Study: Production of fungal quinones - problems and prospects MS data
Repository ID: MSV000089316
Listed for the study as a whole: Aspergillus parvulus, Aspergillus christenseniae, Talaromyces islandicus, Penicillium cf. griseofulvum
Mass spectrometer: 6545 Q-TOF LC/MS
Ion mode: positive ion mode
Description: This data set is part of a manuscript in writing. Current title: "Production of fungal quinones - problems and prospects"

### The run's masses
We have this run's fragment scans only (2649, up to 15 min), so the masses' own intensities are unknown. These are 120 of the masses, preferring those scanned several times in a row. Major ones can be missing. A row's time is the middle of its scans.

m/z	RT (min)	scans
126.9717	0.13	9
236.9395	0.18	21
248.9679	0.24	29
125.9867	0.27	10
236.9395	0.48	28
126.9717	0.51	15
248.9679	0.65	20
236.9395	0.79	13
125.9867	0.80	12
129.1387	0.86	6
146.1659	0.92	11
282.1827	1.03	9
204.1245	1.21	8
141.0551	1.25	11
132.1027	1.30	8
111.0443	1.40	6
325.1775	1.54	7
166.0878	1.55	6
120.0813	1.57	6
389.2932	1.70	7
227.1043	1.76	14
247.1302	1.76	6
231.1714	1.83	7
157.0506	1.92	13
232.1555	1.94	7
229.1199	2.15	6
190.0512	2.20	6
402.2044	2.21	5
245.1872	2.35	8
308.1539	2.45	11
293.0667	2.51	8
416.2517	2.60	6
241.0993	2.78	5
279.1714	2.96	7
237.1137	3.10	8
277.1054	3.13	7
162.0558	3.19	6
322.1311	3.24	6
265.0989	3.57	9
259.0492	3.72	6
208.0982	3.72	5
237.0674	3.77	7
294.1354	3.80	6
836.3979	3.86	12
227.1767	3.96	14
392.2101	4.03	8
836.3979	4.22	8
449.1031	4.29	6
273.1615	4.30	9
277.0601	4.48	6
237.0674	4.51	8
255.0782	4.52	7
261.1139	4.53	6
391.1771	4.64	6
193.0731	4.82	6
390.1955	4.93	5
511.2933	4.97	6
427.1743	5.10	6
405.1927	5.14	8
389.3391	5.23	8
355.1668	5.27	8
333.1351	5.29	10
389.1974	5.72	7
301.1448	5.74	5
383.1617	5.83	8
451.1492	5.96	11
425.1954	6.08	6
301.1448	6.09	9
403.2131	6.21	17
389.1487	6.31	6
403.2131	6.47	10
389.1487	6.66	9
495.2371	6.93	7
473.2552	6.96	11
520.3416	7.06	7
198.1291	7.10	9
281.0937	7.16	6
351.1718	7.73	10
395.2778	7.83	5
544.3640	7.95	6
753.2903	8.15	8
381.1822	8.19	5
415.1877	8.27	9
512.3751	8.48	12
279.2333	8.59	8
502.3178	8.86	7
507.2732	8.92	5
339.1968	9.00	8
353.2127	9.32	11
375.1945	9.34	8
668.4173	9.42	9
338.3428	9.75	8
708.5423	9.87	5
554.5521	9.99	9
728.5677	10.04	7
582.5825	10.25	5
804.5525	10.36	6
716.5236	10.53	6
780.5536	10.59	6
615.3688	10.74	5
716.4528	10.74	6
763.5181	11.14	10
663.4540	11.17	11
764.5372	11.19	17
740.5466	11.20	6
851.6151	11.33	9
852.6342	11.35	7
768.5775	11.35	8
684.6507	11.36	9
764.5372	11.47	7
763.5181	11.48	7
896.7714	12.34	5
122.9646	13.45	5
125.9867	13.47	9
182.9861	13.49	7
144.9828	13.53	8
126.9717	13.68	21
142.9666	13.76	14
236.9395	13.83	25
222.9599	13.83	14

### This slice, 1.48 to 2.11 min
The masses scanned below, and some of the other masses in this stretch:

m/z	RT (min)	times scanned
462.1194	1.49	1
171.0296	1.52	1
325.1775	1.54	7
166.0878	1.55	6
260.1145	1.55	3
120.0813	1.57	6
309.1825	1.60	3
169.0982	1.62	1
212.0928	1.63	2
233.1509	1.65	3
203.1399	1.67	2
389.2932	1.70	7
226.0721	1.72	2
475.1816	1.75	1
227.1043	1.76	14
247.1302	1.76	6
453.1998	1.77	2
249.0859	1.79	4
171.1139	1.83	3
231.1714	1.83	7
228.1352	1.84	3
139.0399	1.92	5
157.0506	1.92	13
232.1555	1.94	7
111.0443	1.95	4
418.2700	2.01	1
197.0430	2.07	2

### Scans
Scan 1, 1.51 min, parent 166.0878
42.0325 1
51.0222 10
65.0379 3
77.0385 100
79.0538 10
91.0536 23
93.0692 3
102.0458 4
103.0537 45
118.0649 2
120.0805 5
Putatively Phenylalanine (C9H11NO2, [M+H]+): NC(Cc1ccccc1)C(=O)O. Belongs to Organic acids and derivatives > Carboxylic acids and derivatives.
Peaks:
- 120.0805 C8H10N+ phenylalanine immonium
- 118.0649 C8H8N+ loss of CH4O2
- 103.0537 C8H7+ loss of CH5NO2
- 93.0692 C7H9+ (piece *Cc1ccccc1)
- 91.0536 C7H7+ benzyl/tropylium
- 79.0538 C6H7+ (piece *c1ccccc1)
- 77.0385 C6H5+ phenyl
- 65.0379 C5H5+
- 51.0222 C4H3+

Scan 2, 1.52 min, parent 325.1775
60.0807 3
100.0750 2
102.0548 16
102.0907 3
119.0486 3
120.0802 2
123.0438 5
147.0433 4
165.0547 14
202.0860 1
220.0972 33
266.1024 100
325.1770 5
Likely formula C16H25N2O5 ([M]+, ion C16H25N2O5+). (p = 0.97). Likely class: Carboxylic acids and derivatives.
Peaks:
- 325.1770 C16H25N2O5+ precursor
- 266.1024 C13H16NO5+ loss of C3H9N
- 220.0972 C12H14NO3+
- 165.0547 C9H9O3+
- 147.0433 C9H7O2+
- 123.0438 C7H7O2+
- 102.0548 C4H8NO2+
Chance of each structure for C16H25N2O5 [M]+:
- C[N+](C)(C)CC(O)CC(=O)NC(Cc1ccc(O)cc1)C(=O)O (in silico) (22%)
- other (78%)

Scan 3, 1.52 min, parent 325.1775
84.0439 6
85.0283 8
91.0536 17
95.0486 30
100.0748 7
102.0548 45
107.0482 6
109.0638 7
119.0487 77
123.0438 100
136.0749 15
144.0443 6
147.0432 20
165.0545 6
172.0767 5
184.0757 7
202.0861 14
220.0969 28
Ion formula C16H25N2O5+; adduct and structure open. (p = 0.91).
Peaks:
- 220.0969 C12H14NO3+
- 165.0545 C9H9O3+
- 147.0432 C9H7O2+
- 144.0443 C9H6NO+
- 136.0749 C8H10NO+
- 123.0438 C7H7O2+
- 119.0487 C8H7O+
- 109.0638 C7H9O+
- 107.0482 C7H7O+
- 102.0548 C4H8NO2+
- 100.0748 C5H10NO+
- 95.0486 C6H7O+
- 91.0536 C7H7+
- 85.0283 C4H5O2+
- 84.0439 C4H6NO+
Chance of each structure for C16H25N2O5 [M]+:
- C[N+](C)(C)CC(O)CC(=O)NC(Cc1ccc(O)cc1)C(=O)O (in silico) (22%)
- other (78%)

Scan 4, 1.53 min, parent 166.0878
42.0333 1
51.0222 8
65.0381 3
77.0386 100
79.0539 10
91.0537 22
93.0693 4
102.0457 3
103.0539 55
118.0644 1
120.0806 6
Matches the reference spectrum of Phenylalanine. Formula C9H11NO2, ion [M+H]+, structure NC(Cc1ccccc1)C(=O)O. Compound class: Organic acids and derivatives > Carboxylic acids and derivatives.
Peaks:
- 120.0806 C8H10N+ phenylalanine immonium
- 118.0644 C8H8N+ loss of CH4O2
- 103.0539 C8H7+ loss of CH5NO2
- 93.0693 C7H9+ (piece *Cc1ccccc1)
- 91.0537 C7H7+ benzyl/tropylium
- 79.0539 C6H7+ (piece *c1ccccc1)
- 77.0386 C6H5+ phenyl
- 65.0381 C5H5+
- 51.0222 C4H3+
- 42.0333 C2H4N+

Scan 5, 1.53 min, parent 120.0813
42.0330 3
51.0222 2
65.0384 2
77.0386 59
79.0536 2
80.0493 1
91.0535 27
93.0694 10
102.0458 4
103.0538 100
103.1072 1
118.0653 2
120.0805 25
Ion formula C8H10N+; adduct and structure open. (p = 1.00).
Peaks:
- 120.0805 C8H10N+ precursor
- 103.0538 C8H7+ loss of NH3
- 93.0694 C7H9+ loss of HCN
- 91.0535 C7H7+ loss of CH3N
- 77.0386 C6H5+ loss of C2H5N

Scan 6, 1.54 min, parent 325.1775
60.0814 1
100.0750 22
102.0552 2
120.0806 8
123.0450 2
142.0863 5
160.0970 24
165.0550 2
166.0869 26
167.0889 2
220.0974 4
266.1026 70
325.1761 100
Likely formula C16H25N2O5 ([M]+, ion C16H25N2O5+). (p = 0.90). Likely class: Carboxylic acids and derivatives. A better scan would help confirm this.
Peaks:
- 325.1761 C16H25N2O5+ precursor
- 266.1026 C13H16NO5+ loss of C3H9N
- 220.0974 C12H14NO3+
- 166.0869 C9H12NO2+
- 160.0970 C7H14NO3+
- 142.0863 C7H12NO2+
- 120.0806 C8H10N+
- 100.0750 C5H10NO+
Chance of each structure for C16H25N2O5 [M]+:
- C[N+](C)(C)CC(O)CC(=O)NC(Cc1ccc(O)cc1)C(=O)O (in silico) (20%)
- other (80%)

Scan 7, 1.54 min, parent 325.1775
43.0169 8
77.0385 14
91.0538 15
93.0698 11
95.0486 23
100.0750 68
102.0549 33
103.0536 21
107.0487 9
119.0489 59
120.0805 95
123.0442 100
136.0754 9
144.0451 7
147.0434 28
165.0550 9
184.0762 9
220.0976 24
Ion formula C16H25N2O5+; adduct and structure open. (p = 0.91).
Peaks:
- 220.0976 C12H14NO3+
- 165.0550 C9H9O3+
- 147.0434 C9H7O2+
- 144.0451 C9H6NO+
- 136.0754 C8H10NO+
- 123.0442 C7H7O2+
- 120.0805 C8H10N+
- 119.0489 C8H7O+
- 107.0487 C7H7O+
- 103.0536 C8H7+
- 102.0549 C4H8NO2+
- 100.0750 C5H10NO+
- 95.0486 C6H7O+
- 93.0698 C7H9+
- 91.0538 C7H7+
- 77.0385 C6H5+
- 43.0169 C2H3O+
Chance of each structure for C16H25N2O5 [M]+:
- C[N+](C)(C)CC(O)CC(=O)NC(Cc1ccc(O)cc1)C(=O)O (in silico) (22%)
- other (78%)

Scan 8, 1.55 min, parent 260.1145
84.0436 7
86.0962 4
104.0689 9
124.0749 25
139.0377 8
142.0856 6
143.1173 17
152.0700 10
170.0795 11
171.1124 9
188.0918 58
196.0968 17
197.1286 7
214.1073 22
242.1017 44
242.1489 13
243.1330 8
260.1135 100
Best ion formula, uncertain: C11H18NO6+. (p = 0.88). Likely class: Carboxylic acids and derivatives.
Peaks:
- 260.1135 C11H18NO6+ precursor
- 242.1017 C11H16NO5+ loss of H2O
- 214.1073 C10H16NO4+ loss of CH2O2
- 196.0968 C10H14NO3+ loss of CH2O2 + H2O
- 188.0918 C8H14NO4+ loss of C3H4O2
- 152.0700 C8H10NO2+
- 142.0856 C7H12NO2+
- 139.0377 C7H7O3+
- 124.0749 C7H10NO+
- 86.0962 C5H12N+
- 84.0436 C4H6NO+

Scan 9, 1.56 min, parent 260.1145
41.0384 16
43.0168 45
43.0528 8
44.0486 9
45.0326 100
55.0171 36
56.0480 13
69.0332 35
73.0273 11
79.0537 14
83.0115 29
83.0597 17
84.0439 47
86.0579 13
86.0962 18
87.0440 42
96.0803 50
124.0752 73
Ion formula C11H18NO6+; adduct and structure open. A better scan would help confirm this. (p = 0.90).
Peaks:
- 124.0752 C7H10NO+
- 96.0803 C6H10N+
- 87.0440 C4H7O2+
- 86.0962 C5H12N+
- 84.0439 C4H6NO+
- 83.0115 C4H3O2+
- 79.0537 C6H7+
- 73.0273 C3H5O2+
- 69.0332 C4H5O+
- 55.0171 C3H3O+
- 45.0326 C2H5O+
- 44.0486 C2H6N+
- 43.0168 C2H3O+
- 41.0384 C3H5+

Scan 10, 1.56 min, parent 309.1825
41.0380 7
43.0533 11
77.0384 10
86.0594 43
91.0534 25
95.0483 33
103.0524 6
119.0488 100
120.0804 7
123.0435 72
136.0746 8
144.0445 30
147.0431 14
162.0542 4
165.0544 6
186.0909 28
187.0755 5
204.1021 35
Likely formula C16H25N2O4 ([M]+, ion C16H25N2O4+). (p = 0.89). Likely class: Carboxylic acids and derivatives. A better scan would help confirm this.
Peaks:
- 204.1021 C12H14NO2+
- 165.0544 C9H9O3+
- 162.0542 C9H8NO2+
- 147.0431 C9H7O2+
- 144.0445 C9H6NO+
- 136.0746 C8H10NO+
- 123.0435 C7H7O2+
- 120.0804 C8H10N+
- 119.0488 C8H7O+
- 95.0483 C6H7O+
- 91.0534 C7H7+
- 86.0594 C4H8NO+
- 77.0384 C6H5+
- 43.0533 C3H7+
- 41.0380 C3H5+
Chance of each structure for C16H25N2O4 [M]+:
- C[N+](C)(C)CCCC(=O)NC(Cc1ccc(O)cc1)C(=O)O (in silico) (21%)
- other (79%)

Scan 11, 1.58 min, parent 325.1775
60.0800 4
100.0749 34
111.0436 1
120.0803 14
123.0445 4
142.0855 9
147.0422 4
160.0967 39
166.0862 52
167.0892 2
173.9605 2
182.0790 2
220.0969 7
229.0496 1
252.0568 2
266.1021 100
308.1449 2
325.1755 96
Likely formula C16H25N2O5 ([M]+, ion C16H25N2O5+). (p = 0.89). Likely class: Carboxylic acids and derivatives. A better scan would help confirm this.
Peaks:
- 325.1755 C16H25N2O5+ precursor
- 266.1021 C13H16NO5+ loss of C3H9N
- 220.0969 C12H14NO3+
- 166.0862 C9H12NO2+
- 160.0967 C7H14NO3+
- 142.0855 C7H12NO2+
- 120.0803 C8H10N+
- 100.0749 C5H10NO+
Chance of each structure for C16H25N2O5 [M]+:
- C[N+](C)(C)CC(O)CC(=O)NC(Cc1ccc(O)cc1)C(=O)O (in silico) (20%)
- other (80%)

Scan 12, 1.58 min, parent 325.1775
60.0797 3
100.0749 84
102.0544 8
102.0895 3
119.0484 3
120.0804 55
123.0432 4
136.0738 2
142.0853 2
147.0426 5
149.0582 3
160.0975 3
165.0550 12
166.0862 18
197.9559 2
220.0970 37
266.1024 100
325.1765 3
Likely formula C16H25N2O5 ([M]+, ion C16H25N2O5+). (p = 0.86). Likely class: Carboxylic acids and derivatives. A better scan would help confirm this.
Peaks:
- 325.1765 C16H25N2O5+ precursor
- 266.1024 C13H16NO5+ loss of C3H9N
- 220.0970 C12H14NO3+
- 166.0862 C9H12NO2+
- 165.0550 C9H9O3+
- 147.0426 C9H7O2+
- 120.0804 C8H10N+
- 102.0544 C4H8NO2+
- 100.0749 C5H10NO+
Chance of each structure for C16H25N2O5 [M]+:
- C[N+](C)(C)CC(O)CC(=O)NC(Cc1ccc(O)cc1)C(=O)O (in silico) (18%)
- other (82%)

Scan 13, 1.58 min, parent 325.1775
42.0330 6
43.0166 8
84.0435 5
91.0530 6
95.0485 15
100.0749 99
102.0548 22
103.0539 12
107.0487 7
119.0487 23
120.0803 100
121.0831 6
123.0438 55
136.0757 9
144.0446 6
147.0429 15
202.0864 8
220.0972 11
Best ion formula, uncertain: C16H25N2O5+. (p = 0.58).
Peaks:
- 220.0972 C12H14NO3+
- 147.0429 C9H7O2+
- 144.0446 C9H6NO+
- 136.0757 C8H10NO+
- 123.0438 C7H7O2+
- 120.0803 C8H10N+
- 119.0487 C8H7O+
- 107.0487 C7H7O+
- 103.0539 C8H7+
- 102.0548 C4H8NO2+
- 100.0749 C5H10NO+
- 95.0485 C6H7O+
- 91.0530 C7H7+
- 84.0435 C4H6NO+
- 43.0166 C2H3O+
- 42.0330 C2H4N+

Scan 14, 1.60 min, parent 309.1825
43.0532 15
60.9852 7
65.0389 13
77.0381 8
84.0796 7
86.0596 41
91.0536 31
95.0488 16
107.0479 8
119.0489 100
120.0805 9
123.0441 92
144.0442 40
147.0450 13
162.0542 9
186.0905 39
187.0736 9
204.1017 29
Likely formula C16H25N2O4 ([M]+, ion C16H25N2O4+). (p = 0.89). Likely class: Carboxylic acids and derivatives. A better scan would help confirm this.
Peaks:
- 204.1017 C12H14NO2+
- 162.0542 C9H8NO2+
- 144.0442 C9H6NO+
- 123.0441 C7H7O2+
- 120.0805 C8H10N+
- 119.0489 C8H7O+
- 107.0479 C7H7O+
- 95.0488 C6H7O+
- 91.0536 C7H7+
- 86.0596 C4H8NO+
- 84.0796 C5H10N+
- 77.0381 C6H5+
- 65.0389 C5H5+
- 43.0532 C3H7+
Chance of each structure for C16H25N2O4 [M]+:
- C[N+](C)(C)CCCC(=O)NC(Cc1ccc(O)cc1)C(=O)O (in silico) (21%)
- other (79%)

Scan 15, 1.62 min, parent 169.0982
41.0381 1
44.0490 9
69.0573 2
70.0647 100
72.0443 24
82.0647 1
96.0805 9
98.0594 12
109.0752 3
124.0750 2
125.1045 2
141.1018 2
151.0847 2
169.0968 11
[M+H]+ of C8H12N2O2; best candidate, uncertain: Cyclo(-Ala-Pro), CC1N=C(O)C2CCCN2C1=O. (p = 0.67). Likely class: Carboxylic acids and derivatives.
Peaks:
- 169.0968 C8H13N2O2+ precursor
- 98.0594 C5H8NO+ loss of C3H5NO
- 96.0805 C6H10N+ loss of C2H3NO2
- 72.0443 C3H6NO+ loss of C5H7NO
- 70.0647 C4H8N+ loss of C4H5NO2
- 44.0490 C2H6N+
Chance of each structure for C8H12N2O2 [M+H]+:
- Cyclo(-Ala-Pro), CC1N=C(O)C2CCCN2C1=O (67%)
- other (33%)

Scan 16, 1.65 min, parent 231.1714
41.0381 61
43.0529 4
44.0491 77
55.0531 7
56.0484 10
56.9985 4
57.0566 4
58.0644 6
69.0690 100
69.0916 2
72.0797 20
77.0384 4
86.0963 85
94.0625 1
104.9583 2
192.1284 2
Likely formula C11H22N2O3 ([M+H]+, ion C11H23N2O3+). (p = 1.00). Likely class: Carboxylic acids and derivatives.
Peaks:
- 86.0963 C5H12N+
- 77.0384 C6H5+
- 72.0797 C4H10N+
- 69.0690 C5H9+
- 58.0644 C3H8N+
- 56.0484 C3H6N+
- 55.0531 C4H7+
- 44.0491 C2H6N+
- 41.0381 C3H5+

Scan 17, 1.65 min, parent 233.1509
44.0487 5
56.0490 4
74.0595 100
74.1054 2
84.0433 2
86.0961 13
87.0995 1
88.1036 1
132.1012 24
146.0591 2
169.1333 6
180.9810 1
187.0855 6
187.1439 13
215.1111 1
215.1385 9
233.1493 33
Likely formula C10H20N2O4 ([M+H]+, ion C10H21N2O4+). (p = 0.98). Likely class: Carboxylic acids and derivatives.
Peaks:
- 233.1493 C10H21N2O4+ precursor
- 215.1385 C10H19N2O3+ loss of H2O
- 187.1439 C9H19N2O2+ loss of CH2O2
- 169.1333 C9H17N2O+ loss of CH2O2 + H2O
- 132.1012 C6H14NO2+
- 86.0961 C5H12N+
- 74.0595 C3H8NO+
- 44.0487 C2H6N+

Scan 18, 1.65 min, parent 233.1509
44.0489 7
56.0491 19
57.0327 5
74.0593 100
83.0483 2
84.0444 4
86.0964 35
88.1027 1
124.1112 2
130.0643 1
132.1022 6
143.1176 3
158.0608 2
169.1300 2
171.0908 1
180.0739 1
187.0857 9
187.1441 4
Likely formula C10H20N2O4 ([M+H]+, ion C10H21N2O4+). (p = 0.97). Likely class: Carboxylic acids and derivatives.
Peaks:
- 132.1022 C6H14NO2+
- 86.0964 C5H12N+
- 74.0593 C3H8NO+
- 57.0327 C3H5O+
- 56.0491 C3H6N+
- 44.0489 C2H6N+

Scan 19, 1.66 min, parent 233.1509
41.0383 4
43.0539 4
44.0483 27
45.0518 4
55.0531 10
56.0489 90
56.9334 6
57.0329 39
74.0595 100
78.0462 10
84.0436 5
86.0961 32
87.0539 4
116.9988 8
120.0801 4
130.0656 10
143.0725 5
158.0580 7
[M+H]+ of C10H20N2O4; a weak lead is Threonylleucine, CC(C)CC(NC(=O)C(N)C(C)O)C(=O)O or something close to it. (p = 0.57). Likely class: Carboxylic acids and derivatives.
Peaks:
- 130.0656 C9H8N+
- 120.0801 C8H10N+
- 86.0961 C5H12N+
- 84.0436 C4H6NO+
- 74.0595 C3H8NO+
- 57.0329 C3H5O+
- 56.0489 C3H6N+
- 55.0531 C4H7+
- 44.0483 C2H6N+
- 41.0383 C3H5+
Chance of each structure for C10H20N2O4 [M+H]+:
- Threonylleucine, CC(C)CC(NC(=O)C(N)C(C)O)C(=O)O (41%)
- other (59%)

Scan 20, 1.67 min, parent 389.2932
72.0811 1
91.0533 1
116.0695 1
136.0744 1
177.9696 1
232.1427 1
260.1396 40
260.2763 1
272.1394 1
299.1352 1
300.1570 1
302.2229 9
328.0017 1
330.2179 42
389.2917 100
Best ion formula, uncertain: C22H37N4O2+. (p = 0.79).
Peaks:
- 389.2917 C22H37N4O2+ precursor
- 330.2179 C19H28N3O2+ loss of C3H9N
- 302.2229 C18H28N3O+ loss of C4H9NO
- 260.1396 C14H18N3O2+

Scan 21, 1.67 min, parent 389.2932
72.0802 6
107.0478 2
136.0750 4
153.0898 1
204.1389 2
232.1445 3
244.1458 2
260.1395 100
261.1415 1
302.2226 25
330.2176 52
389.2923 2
Best ion formula, uncertain: C22H37N4O2+. (p = 0.79).
Peaks:
- 389.2923 C22H37N4O2+ precursor
- 330.2176 C19H28N3O2+ loss of C3H9N
- 302.2226 C18H28N3O+ loss of C4H9NO
- 260.1395 C14H18N3O2+
- 72.0802 C4H10N+

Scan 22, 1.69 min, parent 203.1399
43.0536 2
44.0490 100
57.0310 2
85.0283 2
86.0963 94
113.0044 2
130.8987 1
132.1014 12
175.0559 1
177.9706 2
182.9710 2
[M+H]+ of C9H18N2O3; a weak lead is Ala-Leu, CC(C)CC(NC(=O)C(C)N)C(=O)O or something close to it. (p = 0.52). Likely class: Carboxylic acids and derivatives.
Peaks:
- 132.1014 C6H14NO2+ loss of C3H5NO
- 86.0963 C5H12N+
- 44.0490 C2H6N+

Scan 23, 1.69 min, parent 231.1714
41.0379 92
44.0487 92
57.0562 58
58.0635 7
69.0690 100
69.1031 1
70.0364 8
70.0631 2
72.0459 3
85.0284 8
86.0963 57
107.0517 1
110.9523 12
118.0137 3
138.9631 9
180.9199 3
Likely formula C11H22N2O3 ([M+H]+, ion C11H23N2O3+). (p = 0.98). Likely class: Carboxylic acids and derivatives.
Peaks:
- 86.0963 C5H12N+
- 85.0284 C4H5O2+
- 69.0690 C5H9+
- 44.0487 C2H6N+
- 41.0379 C3H5+

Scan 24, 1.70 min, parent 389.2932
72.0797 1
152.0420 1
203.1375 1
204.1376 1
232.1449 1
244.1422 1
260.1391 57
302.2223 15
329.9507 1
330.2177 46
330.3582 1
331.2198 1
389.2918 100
Best ion formula, uncertain: C22H37N4O2+. (p = 0.79).
Peaks:
- 389.2918 C22H37N4O2+ precursor
- 330.2177 C19H28N3O2+ loss of C3H9N
- 302.2223 C18H28N3O+ loss of C4H9NO
- 260.1391 C14H18N3O2+

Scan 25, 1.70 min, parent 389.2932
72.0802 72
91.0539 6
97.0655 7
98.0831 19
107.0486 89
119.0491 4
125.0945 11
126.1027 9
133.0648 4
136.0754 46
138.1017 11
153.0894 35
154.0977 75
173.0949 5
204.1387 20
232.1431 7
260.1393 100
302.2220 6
Best ion formula, uncertain: C22H37N4O2+. A better scan would help confirm this. (p = 0.78).
Peaks:
- 302.2220 C18H28N3O+ loss of C4H9NO
- 260.1393 C14H18N3O2+
- 232.1431 C13H18N3O+
- 204.1387 C13H18NO+
- 173.0949 C12H13O+
- 154.0977 C7H12N3O+
- 153.0894 C7H11N3O+•
- 138.1017 C7H12N3+
- 136.0754 C8H10NO+
- 133.0648 C9H9O+
- 126.1027 C6H12N3+
- 119.0491 C8H7O+
- 107.0486 C7H7O+
- 97.0655 C6H9O+
- 91.0539 C7H7+
- 72.0802 C4H10N+

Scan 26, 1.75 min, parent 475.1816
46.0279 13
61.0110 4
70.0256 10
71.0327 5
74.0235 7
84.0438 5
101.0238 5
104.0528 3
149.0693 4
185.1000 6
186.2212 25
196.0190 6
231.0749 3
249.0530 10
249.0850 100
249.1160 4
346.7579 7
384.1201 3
[2M+Na]+ of C10H14N2O4; a weak lead is PyroGlu-Pro, O=C1CCC(C(=O)N2CCCC2C(=O)O)N1 or something close to it. (p = 0.54). Likely class: Carboxylic acids and derivatives. This ion alone may not settle the call.
Peaks:
- 196.0190 C3H6N3O7+
- 185.1000 C5H14N4NaO2+
- 101.0238 C4H5O3+
- 84.0438 C4H6NO+
- 74.0235 C2H4NO2+
- 70.0256 CH5NNaO+
- 46.0279 CH4NO+

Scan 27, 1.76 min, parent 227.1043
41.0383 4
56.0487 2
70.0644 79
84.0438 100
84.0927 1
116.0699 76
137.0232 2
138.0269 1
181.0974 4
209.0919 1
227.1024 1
Elutes with scan 26, and together they fit one molecule, C10H14N2O4, as [2M+Na]+ there and [M+H]+ here. [M+H]+ of PyroGlu-Pro (C10H14N2O4); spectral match. O=C(O)C1CCCN1C(=O)C1CCC(=O)N1. Belongs to Organic acids and derivatives / Carboxylic acids and derivatives.
Peaks:
- 227.1024 C10H15N2O4+ precursor
- 209.0919 C10H13N2O3+ loss of H2O
- 181.0974 C9H13N2O2+ loss of CH2O2
- 116.0699 C5H10NO2+
- 84.0438 C4H6NO+ (piece *C1CCC(=O)N1)
- 70.0644 C4H8N+ pyrrolinium (proline/pyrrolidine immonium)
- 56.0487 C3H6N+

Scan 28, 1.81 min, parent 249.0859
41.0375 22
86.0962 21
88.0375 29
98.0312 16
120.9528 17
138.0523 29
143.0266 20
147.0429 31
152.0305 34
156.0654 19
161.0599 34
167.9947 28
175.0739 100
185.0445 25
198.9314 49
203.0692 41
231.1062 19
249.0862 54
Comes out with scan 27, and the two masses fit one molecule, C10H14N2O4, as [M+H]+ there and [M+Na]+ here. Going by this scan only: Low-mass fragments fit 86.0962 C5H12N+, 41.0375 C3H5+.

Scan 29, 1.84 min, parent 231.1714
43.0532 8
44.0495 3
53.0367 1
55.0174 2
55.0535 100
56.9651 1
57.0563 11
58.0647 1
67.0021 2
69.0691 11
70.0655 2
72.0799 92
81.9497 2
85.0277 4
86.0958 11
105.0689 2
[M+H]+ of C11H22N2O3; a weak lead is Valylleucine, CC(C)CC(NC(=O)C(N)C(C)C)C(=O)O or something close to it. (p = 0.59). Likely class: Carboxylic acids and derivatives.
Peaks:
- 86.0958 C5H12N+
- 85.0277 C4H5O2+
- 72.0799 C4H10N+
- 69.0691 C5H9+
- 55.0535 C4H7+
- 43.0532 C3H7+

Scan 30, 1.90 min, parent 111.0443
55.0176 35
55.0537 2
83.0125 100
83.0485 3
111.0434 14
Best ion formula, uncertain: C6H7O2+. (p = 0.50).
Peaks:
- 111.0434 C6H7O2+ precursor
- 83.0125 C4H3O2+ loss of C2H4
- 55.0176 C3H3O+ loss of C3H4O

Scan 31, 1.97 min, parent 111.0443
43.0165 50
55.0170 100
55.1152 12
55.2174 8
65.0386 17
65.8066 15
Likely formula C6H6O2 ([M+H]+, ion C6H7O2+). (p = 0.87).
Peaks:
- 65.0386 C5H5+ loss of CH2O2
- 55.0170 C3H3O+ loss of C3H4O
Chance of each structure for C6H6O2 [M+H]+:
- 2-Acetylfuran, CC(=O)c1ccco1 (4%)
- prop-2-ynyl prop-2-enoate, C#CCOC(=O)C=C (4%)
- 5-methoxypent-1-en-4-yn-3-one, C=CC(=O)C#COC (4%)
- 4-oxohexa-2,5-dienal, C=CC(=O)C=CC=O (4%)
- 7-oxabicyclo[4.1.0]hept-1(6)-en-2-one, O=C1CCCC2=C1O2 (3%)
- other (81%)

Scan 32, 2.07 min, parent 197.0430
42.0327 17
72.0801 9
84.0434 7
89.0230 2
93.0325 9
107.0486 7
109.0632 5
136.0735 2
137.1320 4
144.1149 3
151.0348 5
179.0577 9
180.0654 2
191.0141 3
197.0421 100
Best ion formula, uncertain: C7H10NaO5+. This ion alone may not settle the call.

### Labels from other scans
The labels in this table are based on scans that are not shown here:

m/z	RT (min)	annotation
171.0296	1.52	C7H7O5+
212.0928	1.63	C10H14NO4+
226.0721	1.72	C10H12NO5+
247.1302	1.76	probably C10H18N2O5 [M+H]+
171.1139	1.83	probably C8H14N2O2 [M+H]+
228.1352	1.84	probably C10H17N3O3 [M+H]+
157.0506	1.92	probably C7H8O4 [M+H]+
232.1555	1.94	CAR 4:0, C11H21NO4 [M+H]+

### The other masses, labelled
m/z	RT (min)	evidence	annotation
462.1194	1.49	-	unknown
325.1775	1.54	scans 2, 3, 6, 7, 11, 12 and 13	probably C16H25N2O5 [M]+
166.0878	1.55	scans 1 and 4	putatively Phenylalanine, C9H11NO2 [M+H]+
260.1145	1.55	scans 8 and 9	tentatively C11H18NO6+
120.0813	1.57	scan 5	C8H10N+
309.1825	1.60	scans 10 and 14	probably C16H25N2O4 [M]+
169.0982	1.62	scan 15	tentatively Cyclo(-Ala-Pro), C8H12N2O2 [M+H]+
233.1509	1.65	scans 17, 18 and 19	tentatively Threonylleucine or an isomer, C10H20N2O4 [M+H]+
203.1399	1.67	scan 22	tentatively Ala-Leu or an isomer, C9H18N2O3 [M+H]+
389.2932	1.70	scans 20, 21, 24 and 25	tentatively C22H37N4O2+
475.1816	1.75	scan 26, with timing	probably [2M+Na]+ of the molecule that gives 227.1043 (putatively PyroGlu-Pro)
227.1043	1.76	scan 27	putatively PyroGlu-Pro, C10H14N2O4 [M+H]+
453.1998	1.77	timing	probably [2M+H]+ of the molecule that gives 227.1043 (putatively PyroGlu-Pro)
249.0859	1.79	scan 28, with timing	probably [M+Na]+ of the molecule that gives 227.1043 (putatively PyroGlu-Pro)
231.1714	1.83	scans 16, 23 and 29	tentatively Valylleucine or an isomer, C11H22N2O3 [M+H]+
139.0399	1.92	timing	probably [M+H-H2O]+ of the molecule that gives 157.0506 (C7H8O4)
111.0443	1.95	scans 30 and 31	probably C6H6O2 [M+H]+
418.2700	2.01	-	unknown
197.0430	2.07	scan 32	tentatively C7H10NaO5+

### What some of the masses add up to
- At 1.76 min, 4 masses probably come from one molecule, putatively PyroGlu-Pro (C10H14N2O4): 227.1043 [M+H]+, 249.0859 [M+Na]+, 453.1998 [2M+H]+ and 475.1816 [2M+Na]+.
- At 1.92 min, 2 masses probably come from one molecule, C7H8O4: 157.0506 [M+H]+ and 139.0399 [M+H-H2O]+.